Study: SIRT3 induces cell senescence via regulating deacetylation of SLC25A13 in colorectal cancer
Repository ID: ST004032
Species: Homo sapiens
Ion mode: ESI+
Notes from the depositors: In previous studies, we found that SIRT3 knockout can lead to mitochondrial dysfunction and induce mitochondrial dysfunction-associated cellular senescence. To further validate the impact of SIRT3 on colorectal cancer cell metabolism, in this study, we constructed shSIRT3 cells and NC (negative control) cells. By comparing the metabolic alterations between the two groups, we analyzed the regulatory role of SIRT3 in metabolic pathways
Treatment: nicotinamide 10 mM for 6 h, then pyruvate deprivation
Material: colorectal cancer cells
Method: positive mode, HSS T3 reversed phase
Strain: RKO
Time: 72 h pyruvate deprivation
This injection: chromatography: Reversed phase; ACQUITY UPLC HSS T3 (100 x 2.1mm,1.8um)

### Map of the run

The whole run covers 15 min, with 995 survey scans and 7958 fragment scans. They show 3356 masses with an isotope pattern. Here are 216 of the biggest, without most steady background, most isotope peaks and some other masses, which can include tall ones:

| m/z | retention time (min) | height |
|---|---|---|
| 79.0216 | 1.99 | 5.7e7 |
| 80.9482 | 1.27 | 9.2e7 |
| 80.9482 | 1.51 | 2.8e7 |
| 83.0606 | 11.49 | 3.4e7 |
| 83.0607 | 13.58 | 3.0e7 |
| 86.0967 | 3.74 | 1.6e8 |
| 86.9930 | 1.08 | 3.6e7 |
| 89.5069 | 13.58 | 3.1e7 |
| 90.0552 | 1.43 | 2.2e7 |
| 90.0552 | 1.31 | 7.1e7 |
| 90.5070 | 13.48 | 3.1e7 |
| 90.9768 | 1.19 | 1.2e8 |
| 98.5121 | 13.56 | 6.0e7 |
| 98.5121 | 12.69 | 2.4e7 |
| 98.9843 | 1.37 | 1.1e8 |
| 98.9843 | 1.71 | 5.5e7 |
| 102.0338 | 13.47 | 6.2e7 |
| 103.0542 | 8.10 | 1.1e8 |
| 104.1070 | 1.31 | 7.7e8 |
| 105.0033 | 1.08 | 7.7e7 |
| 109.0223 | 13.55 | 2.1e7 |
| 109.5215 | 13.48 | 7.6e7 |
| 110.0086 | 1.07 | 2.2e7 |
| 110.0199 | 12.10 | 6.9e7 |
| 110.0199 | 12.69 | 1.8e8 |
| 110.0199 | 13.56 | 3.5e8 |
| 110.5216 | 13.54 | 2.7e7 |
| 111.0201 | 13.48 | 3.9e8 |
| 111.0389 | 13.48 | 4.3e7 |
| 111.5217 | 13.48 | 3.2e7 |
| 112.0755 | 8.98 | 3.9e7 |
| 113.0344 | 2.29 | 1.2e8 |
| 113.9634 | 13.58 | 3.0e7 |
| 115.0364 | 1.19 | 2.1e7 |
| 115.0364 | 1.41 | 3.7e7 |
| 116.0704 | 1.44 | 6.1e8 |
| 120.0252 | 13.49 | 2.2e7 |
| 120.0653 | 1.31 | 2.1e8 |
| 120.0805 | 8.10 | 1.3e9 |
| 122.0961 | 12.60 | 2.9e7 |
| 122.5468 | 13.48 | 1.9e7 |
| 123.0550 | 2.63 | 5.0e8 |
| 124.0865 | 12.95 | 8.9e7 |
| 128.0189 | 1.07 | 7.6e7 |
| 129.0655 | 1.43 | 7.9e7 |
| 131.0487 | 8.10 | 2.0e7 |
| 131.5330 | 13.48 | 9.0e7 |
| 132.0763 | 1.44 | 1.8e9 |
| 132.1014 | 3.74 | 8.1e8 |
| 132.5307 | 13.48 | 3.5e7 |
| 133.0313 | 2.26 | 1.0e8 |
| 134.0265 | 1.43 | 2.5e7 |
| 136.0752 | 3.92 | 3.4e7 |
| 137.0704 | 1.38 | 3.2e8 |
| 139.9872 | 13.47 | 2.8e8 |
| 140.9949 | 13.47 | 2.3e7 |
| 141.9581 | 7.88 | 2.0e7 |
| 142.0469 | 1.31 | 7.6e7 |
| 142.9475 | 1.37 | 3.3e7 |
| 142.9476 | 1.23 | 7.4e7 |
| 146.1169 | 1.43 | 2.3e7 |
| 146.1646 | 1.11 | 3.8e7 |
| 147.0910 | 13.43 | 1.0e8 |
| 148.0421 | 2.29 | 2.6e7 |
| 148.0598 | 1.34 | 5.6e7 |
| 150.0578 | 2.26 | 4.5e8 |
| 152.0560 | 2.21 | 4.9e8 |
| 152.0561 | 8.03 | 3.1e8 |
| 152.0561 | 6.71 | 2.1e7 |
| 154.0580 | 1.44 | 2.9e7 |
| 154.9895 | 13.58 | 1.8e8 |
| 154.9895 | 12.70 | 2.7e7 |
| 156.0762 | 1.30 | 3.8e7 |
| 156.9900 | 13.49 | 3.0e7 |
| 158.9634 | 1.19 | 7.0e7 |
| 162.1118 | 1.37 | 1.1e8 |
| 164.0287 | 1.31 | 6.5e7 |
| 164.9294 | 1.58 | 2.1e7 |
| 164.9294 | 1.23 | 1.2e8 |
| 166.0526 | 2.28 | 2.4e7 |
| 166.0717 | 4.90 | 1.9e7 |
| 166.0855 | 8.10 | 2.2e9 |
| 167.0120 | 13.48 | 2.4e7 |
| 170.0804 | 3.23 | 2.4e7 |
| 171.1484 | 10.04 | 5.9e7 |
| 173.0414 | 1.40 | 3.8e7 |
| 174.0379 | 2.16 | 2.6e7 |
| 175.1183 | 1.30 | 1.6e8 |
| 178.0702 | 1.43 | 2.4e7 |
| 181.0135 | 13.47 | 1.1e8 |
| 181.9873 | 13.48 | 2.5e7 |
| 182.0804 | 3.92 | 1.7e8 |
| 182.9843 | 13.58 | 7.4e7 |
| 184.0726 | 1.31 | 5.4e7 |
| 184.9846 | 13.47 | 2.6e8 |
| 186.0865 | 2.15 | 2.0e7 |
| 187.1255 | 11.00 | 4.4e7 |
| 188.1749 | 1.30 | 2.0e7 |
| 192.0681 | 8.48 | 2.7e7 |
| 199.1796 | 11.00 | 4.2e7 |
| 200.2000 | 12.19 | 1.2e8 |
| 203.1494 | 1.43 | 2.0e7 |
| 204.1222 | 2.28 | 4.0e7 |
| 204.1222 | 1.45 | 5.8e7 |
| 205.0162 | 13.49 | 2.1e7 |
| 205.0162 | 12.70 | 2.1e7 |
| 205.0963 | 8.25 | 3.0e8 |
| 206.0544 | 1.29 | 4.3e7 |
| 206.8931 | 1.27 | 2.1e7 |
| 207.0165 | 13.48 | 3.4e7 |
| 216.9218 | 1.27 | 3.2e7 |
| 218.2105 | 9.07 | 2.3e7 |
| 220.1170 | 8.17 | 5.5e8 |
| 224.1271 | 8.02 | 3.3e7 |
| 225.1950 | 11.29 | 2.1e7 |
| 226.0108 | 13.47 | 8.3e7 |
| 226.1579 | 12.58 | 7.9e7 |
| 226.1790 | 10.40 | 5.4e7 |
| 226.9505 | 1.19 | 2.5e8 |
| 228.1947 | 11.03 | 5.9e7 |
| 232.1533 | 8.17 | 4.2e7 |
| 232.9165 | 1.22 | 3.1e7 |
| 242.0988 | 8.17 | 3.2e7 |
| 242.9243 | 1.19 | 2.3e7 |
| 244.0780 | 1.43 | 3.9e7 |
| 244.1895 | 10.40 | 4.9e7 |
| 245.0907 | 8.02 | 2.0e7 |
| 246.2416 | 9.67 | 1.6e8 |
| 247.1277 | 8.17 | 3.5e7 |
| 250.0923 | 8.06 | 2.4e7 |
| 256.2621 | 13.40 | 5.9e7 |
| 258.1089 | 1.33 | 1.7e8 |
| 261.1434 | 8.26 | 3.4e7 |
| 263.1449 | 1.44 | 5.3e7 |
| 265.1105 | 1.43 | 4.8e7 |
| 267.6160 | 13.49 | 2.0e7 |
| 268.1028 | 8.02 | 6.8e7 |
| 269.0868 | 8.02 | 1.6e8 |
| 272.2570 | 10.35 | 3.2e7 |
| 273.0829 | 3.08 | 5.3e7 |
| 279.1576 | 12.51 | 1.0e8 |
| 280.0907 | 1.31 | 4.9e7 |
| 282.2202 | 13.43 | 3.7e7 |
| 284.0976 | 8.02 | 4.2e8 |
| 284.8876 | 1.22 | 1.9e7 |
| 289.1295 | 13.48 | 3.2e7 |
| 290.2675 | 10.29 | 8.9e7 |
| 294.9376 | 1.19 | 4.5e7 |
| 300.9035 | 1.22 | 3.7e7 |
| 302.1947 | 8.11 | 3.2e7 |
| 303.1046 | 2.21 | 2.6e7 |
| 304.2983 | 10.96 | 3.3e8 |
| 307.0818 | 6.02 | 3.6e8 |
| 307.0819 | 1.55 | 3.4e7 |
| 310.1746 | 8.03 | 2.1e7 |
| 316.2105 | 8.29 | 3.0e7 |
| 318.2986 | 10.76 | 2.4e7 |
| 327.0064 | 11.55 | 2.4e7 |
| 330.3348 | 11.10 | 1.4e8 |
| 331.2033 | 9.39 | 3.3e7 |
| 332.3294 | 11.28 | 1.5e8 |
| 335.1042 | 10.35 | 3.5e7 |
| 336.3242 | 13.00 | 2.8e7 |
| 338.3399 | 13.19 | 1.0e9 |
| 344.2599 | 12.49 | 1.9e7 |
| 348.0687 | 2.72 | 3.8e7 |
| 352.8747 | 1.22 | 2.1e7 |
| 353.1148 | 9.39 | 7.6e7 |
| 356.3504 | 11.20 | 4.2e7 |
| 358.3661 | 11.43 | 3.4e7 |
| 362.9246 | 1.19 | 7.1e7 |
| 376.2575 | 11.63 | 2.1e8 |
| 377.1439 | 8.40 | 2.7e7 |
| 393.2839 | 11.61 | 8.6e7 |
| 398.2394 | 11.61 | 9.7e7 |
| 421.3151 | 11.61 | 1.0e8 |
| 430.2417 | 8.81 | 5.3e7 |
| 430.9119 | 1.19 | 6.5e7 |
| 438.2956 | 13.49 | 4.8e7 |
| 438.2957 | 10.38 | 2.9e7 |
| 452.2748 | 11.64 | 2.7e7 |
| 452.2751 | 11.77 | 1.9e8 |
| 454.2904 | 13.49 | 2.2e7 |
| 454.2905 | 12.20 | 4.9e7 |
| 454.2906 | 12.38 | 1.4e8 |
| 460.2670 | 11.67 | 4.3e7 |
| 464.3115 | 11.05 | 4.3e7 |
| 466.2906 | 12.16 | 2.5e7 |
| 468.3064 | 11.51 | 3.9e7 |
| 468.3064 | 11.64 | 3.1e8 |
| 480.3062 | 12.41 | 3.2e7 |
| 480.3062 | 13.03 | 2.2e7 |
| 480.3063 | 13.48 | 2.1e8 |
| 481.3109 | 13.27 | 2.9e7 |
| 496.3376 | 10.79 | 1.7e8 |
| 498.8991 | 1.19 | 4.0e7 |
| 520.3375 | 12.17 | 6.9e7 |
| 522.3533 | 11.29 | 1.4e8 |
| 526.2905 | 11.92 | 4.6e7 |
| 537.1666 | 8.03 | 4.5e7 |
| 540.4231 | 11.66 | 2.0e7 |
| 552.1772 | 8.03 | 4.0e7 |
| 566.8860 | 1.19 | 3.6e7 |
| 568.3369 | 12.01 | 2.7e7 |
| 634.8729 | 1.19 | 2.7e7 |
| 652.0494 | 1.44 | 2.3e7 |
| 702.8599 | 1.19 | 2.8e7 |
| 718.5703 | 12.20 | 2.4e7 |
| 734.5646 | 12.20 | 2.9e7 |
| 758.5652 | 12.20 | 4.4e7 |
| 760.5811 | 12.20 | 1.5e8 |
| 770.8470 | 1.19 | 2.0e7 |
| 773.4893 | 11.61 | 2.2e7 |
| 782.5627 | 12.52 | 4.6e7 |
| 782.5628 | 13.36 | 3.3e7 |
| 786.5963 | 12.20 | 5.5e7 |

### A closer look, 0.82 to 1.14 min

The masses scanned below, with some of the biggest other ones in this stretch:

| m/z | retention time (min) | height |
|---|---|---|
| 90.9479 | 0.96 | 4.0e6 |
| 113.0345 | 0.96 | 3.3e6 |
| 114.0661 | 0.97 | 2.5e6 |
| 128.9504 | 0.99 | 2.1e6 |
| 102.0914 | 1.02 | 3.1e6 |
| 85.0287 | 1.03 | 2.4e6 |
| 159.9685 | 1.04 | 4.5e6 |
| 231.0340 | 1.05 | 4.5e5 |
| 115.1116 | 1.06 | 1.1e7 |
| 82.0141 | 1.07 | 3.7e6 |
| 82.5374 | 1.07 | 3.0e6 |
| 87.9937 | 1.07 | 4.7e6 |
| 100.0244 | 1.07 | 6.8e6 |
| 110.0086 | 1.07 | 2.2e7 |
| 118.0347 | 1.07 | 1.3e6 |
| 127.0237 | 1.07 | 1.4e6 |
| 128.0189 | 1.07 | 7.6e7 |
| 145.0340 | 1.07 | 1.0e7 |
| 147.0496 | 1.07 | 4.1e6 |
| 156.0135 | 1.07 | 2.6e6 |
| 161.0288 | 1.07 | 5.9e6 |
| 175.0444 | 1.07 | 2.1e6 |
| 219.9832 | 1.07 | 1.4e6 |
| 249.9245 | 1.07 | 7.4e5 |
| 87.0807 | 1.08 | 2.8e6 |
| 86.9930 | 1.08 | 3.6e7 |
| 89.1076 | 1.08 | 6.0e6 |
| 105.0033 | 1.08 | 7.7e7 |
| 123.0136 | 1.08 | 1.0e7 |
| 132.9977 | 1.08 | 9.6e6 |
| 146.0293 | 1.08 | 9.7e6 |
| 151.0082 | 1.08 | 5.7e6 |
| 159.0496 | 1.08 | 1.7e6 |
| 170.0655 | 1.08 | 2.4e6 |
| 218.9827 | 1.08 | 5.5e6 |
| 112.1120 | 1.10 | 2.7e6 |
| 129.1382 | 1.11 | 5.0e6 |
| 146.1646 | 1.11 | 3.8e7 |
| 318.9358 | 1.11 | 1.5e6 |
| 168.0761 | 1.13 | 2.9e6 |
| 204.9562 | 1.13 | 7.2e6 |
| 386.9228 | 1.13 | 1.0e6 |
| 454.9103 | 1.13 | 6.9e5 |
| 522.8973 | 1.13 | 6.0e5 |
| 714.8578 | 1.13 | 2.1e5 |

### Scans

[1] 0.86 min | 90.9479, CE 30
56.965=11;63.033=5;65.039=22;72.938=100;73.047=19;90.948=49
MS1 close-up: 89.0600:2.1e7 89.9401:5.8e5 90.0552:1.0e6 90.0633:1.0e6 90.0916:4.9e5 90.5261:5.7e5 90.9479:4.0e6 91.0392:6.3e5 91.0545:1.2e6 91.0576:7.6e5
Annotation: Mass differences fit H2O to 72.938.

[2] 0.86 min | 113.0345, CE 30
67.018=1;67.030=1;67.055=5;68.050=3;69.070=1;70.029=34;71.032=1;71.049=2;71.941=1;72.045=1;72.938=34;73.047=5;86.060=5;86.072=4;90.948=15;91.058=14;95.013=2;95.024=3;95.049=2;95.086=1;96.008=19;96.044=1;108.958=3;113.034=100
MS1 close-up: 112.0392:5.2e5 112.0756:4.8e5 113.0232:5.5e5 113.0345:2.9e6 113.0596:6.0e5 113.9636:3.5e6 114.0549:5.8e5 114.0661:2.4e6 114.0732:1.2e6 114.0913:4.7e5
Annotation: Likely formula C4H4N2O2 ([M+H]+, ion C4H5N2O2+).

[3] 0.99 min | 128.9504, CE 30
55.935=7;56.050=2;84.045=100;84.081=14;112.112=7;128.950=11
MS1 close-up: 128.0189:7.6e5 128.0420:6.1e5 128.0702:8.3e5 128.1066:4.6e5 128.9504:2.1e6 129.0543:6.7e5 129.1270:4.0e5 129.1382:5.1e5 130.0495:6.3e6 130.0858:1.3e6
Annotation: Not annotated. The spectrum may be mixed.

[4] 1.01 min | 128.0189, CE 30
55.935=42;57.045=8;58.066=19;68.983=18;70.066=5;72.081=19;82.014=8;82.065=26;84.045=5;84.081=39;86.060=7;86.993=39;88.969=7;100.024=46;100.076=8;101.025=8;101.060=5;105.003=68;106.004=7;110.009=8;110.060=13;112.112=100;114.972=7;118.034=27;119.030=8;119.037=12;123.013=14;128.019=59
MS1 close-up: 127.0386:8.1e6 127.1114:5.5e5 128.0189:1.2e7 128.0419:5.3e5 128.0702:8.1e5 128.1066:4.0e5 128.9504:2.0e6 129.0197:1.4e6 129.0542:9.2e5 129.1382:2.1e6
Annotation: Reads as magnesium adduct ion (MgC3H6NO3+).

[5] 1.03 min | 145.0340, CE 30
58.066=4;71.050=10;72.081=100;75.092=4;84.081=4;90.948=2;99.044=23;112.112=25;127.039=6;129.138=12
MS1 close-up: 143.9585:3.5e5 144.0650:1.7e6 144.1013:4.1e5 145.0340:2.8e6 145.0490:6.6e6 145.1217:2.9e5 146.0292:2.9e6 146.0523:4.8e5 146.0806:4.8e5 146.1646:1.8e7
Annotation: Fragments with one fitting formula: 71.050 C4H7O+. The spectrum may be mixed.

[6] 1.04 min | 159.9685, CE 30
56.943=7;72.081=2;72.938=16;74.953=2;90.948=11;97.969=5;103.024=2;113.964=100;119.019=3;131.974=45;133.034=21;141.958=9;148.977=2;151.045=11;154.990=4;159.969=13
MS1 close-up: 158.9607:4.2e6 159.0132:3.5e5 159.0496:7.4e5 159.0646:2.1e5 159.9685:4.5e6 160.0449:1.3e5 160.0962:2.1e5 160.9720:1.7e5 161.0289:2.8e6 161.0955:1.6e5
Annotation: Reads as inorganic or metal-containing ion.

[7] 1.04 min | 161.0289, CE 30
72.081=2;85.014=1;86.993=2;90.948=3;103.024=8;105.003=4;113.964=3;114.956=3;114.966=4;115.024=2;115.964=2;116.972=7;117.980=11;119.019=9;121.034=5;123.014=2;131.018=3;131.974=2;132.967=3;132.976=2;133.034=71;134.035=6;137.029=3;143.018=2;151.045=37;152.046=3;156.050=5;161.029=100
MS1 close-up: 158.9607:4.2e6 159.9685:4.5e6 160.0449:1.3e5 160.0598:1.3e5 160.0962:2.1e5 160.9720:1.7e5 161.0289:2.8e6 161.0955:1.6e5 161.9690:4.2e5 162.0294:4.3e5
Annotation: Reads as magnesium adduct ion (MgC4H9O5+).

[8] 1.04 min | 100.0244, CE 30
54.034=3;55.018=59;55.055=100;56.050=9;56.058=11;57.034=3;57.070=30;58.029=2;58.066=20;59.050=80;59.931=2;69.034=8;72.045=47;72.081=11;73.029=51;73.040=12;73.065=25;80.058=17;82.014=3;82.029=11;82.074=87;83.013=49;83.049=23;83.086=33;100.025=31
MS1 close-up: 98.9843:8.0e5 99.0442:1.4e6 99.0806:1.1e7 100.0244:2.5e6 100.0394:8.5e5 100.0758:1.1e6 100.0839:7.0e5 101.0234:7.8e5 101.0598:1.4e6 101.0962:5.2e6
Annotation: Unassigned. The spectrum may be mixed.

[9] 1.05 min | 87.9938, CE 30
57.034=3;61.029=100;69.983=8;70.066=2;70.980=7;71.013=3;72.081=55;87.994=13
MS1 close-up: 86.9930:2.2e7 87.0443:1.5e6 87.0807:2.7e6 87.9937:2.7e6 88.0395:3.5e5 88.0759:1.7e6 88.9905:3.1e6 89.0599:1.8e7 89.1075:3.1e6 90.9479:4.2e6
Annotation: Unassigned.

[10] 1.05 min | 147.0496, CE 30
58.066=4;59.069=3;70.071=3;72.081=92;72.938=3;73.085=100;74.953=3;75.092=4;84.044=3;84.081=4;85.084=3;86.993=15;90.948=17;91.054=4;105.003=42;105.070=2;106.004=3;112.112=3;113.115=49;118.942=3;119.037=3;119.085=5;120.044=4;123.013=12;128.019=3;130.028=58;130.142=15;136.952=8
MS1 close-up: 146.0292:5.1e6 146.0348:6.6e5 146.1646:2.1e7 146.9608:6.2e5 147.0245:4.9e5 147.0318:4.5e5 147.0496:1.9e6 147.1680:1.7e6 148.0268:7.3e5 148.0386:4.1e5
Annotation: Mass differences fit C3H6 to 105.003. The spectrum may be mixed.

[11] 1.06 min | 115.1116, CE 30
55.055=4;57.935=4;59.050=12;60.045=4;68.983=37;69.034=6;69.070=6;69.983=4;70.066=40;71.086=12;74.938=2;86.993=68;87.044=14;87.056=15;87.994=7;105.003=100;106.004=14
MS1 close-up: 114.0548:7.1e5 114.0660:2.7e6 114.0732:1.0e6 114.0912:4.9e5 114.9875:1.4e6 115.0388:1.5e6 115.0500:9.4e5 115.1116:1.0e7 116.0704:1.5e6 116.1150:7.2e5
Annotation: Mass differences fit C4H8 to 59.050. Fragments with one fitting formula: 71.086 C5H11+, 70.066 C4H8N+, 69.070 C5H9+, 59.050 C3H7O+. Commonly read as 70.066 (proline immonium), though other structures fit.

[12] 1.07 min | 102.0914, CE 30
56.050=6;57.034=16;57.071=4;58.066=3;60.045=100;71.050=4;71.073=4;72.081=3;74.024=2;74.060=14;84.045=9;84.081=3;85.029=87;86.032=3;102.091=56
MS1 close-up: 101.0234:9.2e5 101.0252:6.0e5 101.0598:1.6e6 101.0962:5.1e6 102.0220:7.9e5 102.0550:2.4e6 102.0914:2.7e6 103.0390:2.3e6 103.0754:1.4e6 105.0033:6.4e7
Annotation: The ion is C5H12NO+.
Assigned peaks: 56.050 = C3H6N+ (C2H6O lost); 57.034 = C3H5O+ (C2H7N lost); 60.045 = C2H6NO+ (C3H6 lost); 74.060 = C3H8NO+ (C2H4 lost); 102.091 = C5H12NO+ (precursor)

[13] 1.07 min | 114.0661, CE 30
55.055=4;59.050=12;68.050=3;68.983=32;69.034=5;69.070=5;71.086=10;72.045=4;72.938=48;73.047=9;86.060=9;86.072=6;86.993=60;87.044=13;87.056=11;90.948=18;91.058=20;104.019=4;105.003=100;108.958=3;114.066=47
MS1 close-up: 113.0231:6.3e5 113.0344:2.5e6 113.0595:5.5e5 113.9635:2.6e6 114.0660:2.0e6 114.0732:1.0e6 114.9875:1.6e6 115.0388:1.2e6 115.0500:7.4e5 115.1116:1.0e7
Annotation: Tentative composition C4H8N3O+. The call may need more than this one scan. Some main peaks are unassigned, so the spectrum may be mixed. The spectrum may be mixed.

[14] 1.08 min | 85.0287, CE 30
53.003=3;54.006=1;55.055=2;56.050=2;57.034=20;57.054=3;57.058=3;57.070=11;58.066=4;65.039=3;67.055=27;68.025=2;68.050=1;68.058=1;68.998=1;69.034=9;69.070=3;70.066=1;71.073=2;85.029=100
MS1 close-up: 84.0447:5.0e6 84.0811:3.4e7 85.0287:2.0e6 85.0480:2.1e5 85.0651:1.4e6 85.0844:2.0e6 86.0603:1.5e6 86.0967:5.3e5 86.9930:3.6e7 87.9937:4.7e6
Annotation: Mass differences fit CO to 57.034. Fragments with one fitting formula: 69.034 C4H5O+. The spectrum may be mixed.

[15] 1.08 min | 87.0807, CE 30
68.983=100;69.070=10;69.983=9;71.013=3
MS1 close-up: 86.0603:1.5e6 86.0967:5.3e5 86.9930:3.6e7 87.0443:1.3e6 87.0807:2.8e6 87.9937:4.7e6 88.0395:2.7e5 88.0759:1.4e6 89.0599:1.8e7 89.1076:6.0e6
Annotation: Likely formula C5H10O ([M+H]+, ion C5H11O+). The spectrum may be mixed.

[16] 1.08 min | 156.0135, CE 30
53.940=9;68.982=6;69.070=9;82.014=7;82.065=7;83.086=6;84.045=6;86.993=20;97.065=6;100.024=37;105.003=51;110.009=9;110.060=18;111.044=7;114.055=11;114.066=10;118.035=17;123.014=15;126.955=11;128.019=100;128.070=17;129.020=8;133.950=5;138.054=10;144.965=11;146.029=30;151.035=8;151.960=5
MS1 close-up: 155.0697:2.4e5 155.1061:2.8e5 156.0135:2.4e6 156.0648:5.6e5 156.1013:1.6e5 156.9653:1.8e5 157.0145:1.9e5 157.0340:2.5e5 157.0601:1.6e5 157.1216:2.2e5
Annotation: Reads as magnesium adduct ion (MgC4H6NO4+).

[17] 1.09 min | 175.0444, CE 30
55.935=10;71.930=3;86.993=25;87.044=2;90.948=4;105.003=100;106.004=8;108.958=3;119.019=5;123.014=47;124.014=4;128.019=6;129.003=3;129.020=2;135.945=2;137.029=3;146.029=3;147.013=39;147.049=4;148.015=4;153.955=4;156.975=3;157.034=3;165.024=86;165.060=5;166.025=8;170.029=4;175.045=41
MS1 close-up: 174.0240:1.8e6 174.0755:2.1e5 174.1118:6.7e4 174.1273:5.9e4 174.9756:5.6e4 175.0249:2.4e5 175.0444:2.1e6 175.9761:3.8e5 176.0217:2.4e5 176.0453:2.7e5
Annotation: Reads as magnesium adduct ion (MgC5H11O5+).

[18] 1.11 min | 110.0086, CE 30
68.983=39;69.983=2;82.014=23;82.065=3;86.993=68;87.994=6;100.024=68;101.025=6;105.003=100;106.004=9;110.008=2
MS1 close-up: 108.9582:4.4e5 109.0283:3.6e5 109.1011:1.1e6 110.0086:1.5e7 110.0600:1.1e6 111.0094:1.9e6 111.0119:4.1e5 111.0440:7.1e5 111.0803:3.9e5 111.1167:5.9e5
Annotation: Reads as magnesium adduct ion (MgC3H4NO2+).

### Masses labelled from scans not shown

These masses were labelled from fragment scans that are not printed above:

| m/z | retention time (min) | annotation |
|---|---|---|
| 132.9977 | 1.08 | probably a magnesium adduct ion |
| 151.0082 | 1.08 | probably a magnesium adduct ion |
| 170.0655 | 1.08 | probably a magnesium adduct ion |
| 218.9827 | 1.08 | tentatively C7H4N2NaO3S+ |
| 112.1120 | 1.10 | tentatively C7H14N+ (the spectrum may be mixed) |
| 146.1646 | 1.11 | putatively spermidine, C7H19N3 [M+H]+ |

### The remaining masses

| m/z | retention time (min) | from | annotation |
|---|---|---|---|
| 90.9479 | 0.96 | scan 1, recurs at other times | unknown (perhaps background, or a peak's tail) |
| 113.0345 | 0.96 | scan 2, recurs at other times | probably C4H4N2O2 [M+H]+ (perhaps background, or a peak's tail) |
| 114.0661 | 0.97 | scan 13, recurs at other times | tentatively C4H8N3O+ (the spectrum may be mixed) (perhaps background, or a peak's tail) |
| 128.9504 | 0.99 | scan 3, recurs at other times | unknown (perhaps background, or a peak's tail) |
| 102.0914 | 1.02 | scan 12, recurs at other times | C5H12NO+ (perhaps background, or a peak's tail) |
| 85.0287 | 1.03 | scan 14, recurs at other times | unknown (perhaps background, or a peak's tail) |
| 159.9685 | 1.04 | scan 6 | probably an inorganic or metal-containing ion |
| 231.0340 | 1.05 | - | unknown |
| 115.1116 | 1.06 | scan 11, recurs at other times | unknown (perhaps background, or a peak's tail) |
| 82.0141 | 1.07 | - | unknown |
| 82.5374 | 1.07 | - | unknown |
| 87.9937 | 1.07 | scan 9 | unknown |
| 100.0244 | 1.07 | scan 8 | unknown |
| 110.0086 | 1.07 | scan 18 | probably a magnesium adduct ion |
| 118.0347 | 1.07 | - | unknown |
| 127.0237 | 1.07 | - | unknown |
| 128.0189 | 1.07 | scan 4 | probably a magnesium adduct ion |
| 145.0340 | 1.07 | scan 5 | unknown |
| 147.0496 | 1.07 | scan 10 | unknown |
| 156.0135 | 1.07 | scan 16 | probably a magnesium adduct ion |
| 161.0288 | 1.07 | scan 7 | probably a magnesium adduct ion |
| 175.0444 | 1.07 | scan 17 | probably a magnesium adduct ion |
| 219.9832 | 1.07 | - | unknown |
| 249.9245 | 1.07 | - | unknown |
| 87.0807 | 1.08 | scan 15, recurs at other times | probably C5H10O [M+H]+ (the spectrum may be mixed) (perhaps background, or a peak's tail) |
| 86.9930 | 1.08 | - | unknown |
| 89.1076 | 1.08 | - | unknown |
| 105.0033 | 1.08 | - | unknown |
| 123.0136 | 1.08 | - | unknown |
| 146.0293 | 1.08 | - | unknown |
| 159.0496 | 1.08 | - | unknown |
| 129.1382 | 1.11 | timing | probably [M+H-NH3]+ of the molecule that gives 146.1646 (putatively spermidine) |
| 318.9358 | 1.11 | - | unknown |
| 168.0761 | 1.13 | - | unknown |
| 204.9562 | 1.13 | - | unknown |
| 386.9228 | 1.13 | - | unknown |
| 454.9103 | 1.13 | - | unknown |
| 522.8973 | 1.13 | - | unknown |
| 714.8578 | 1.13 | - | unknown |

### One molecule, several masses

- At 1.11 min, 2 masses probably come from one molecule, putatively spermidine (C7H19N3): 146.1646 [M+H]+ and 129.1382 [M+H-NH3]+.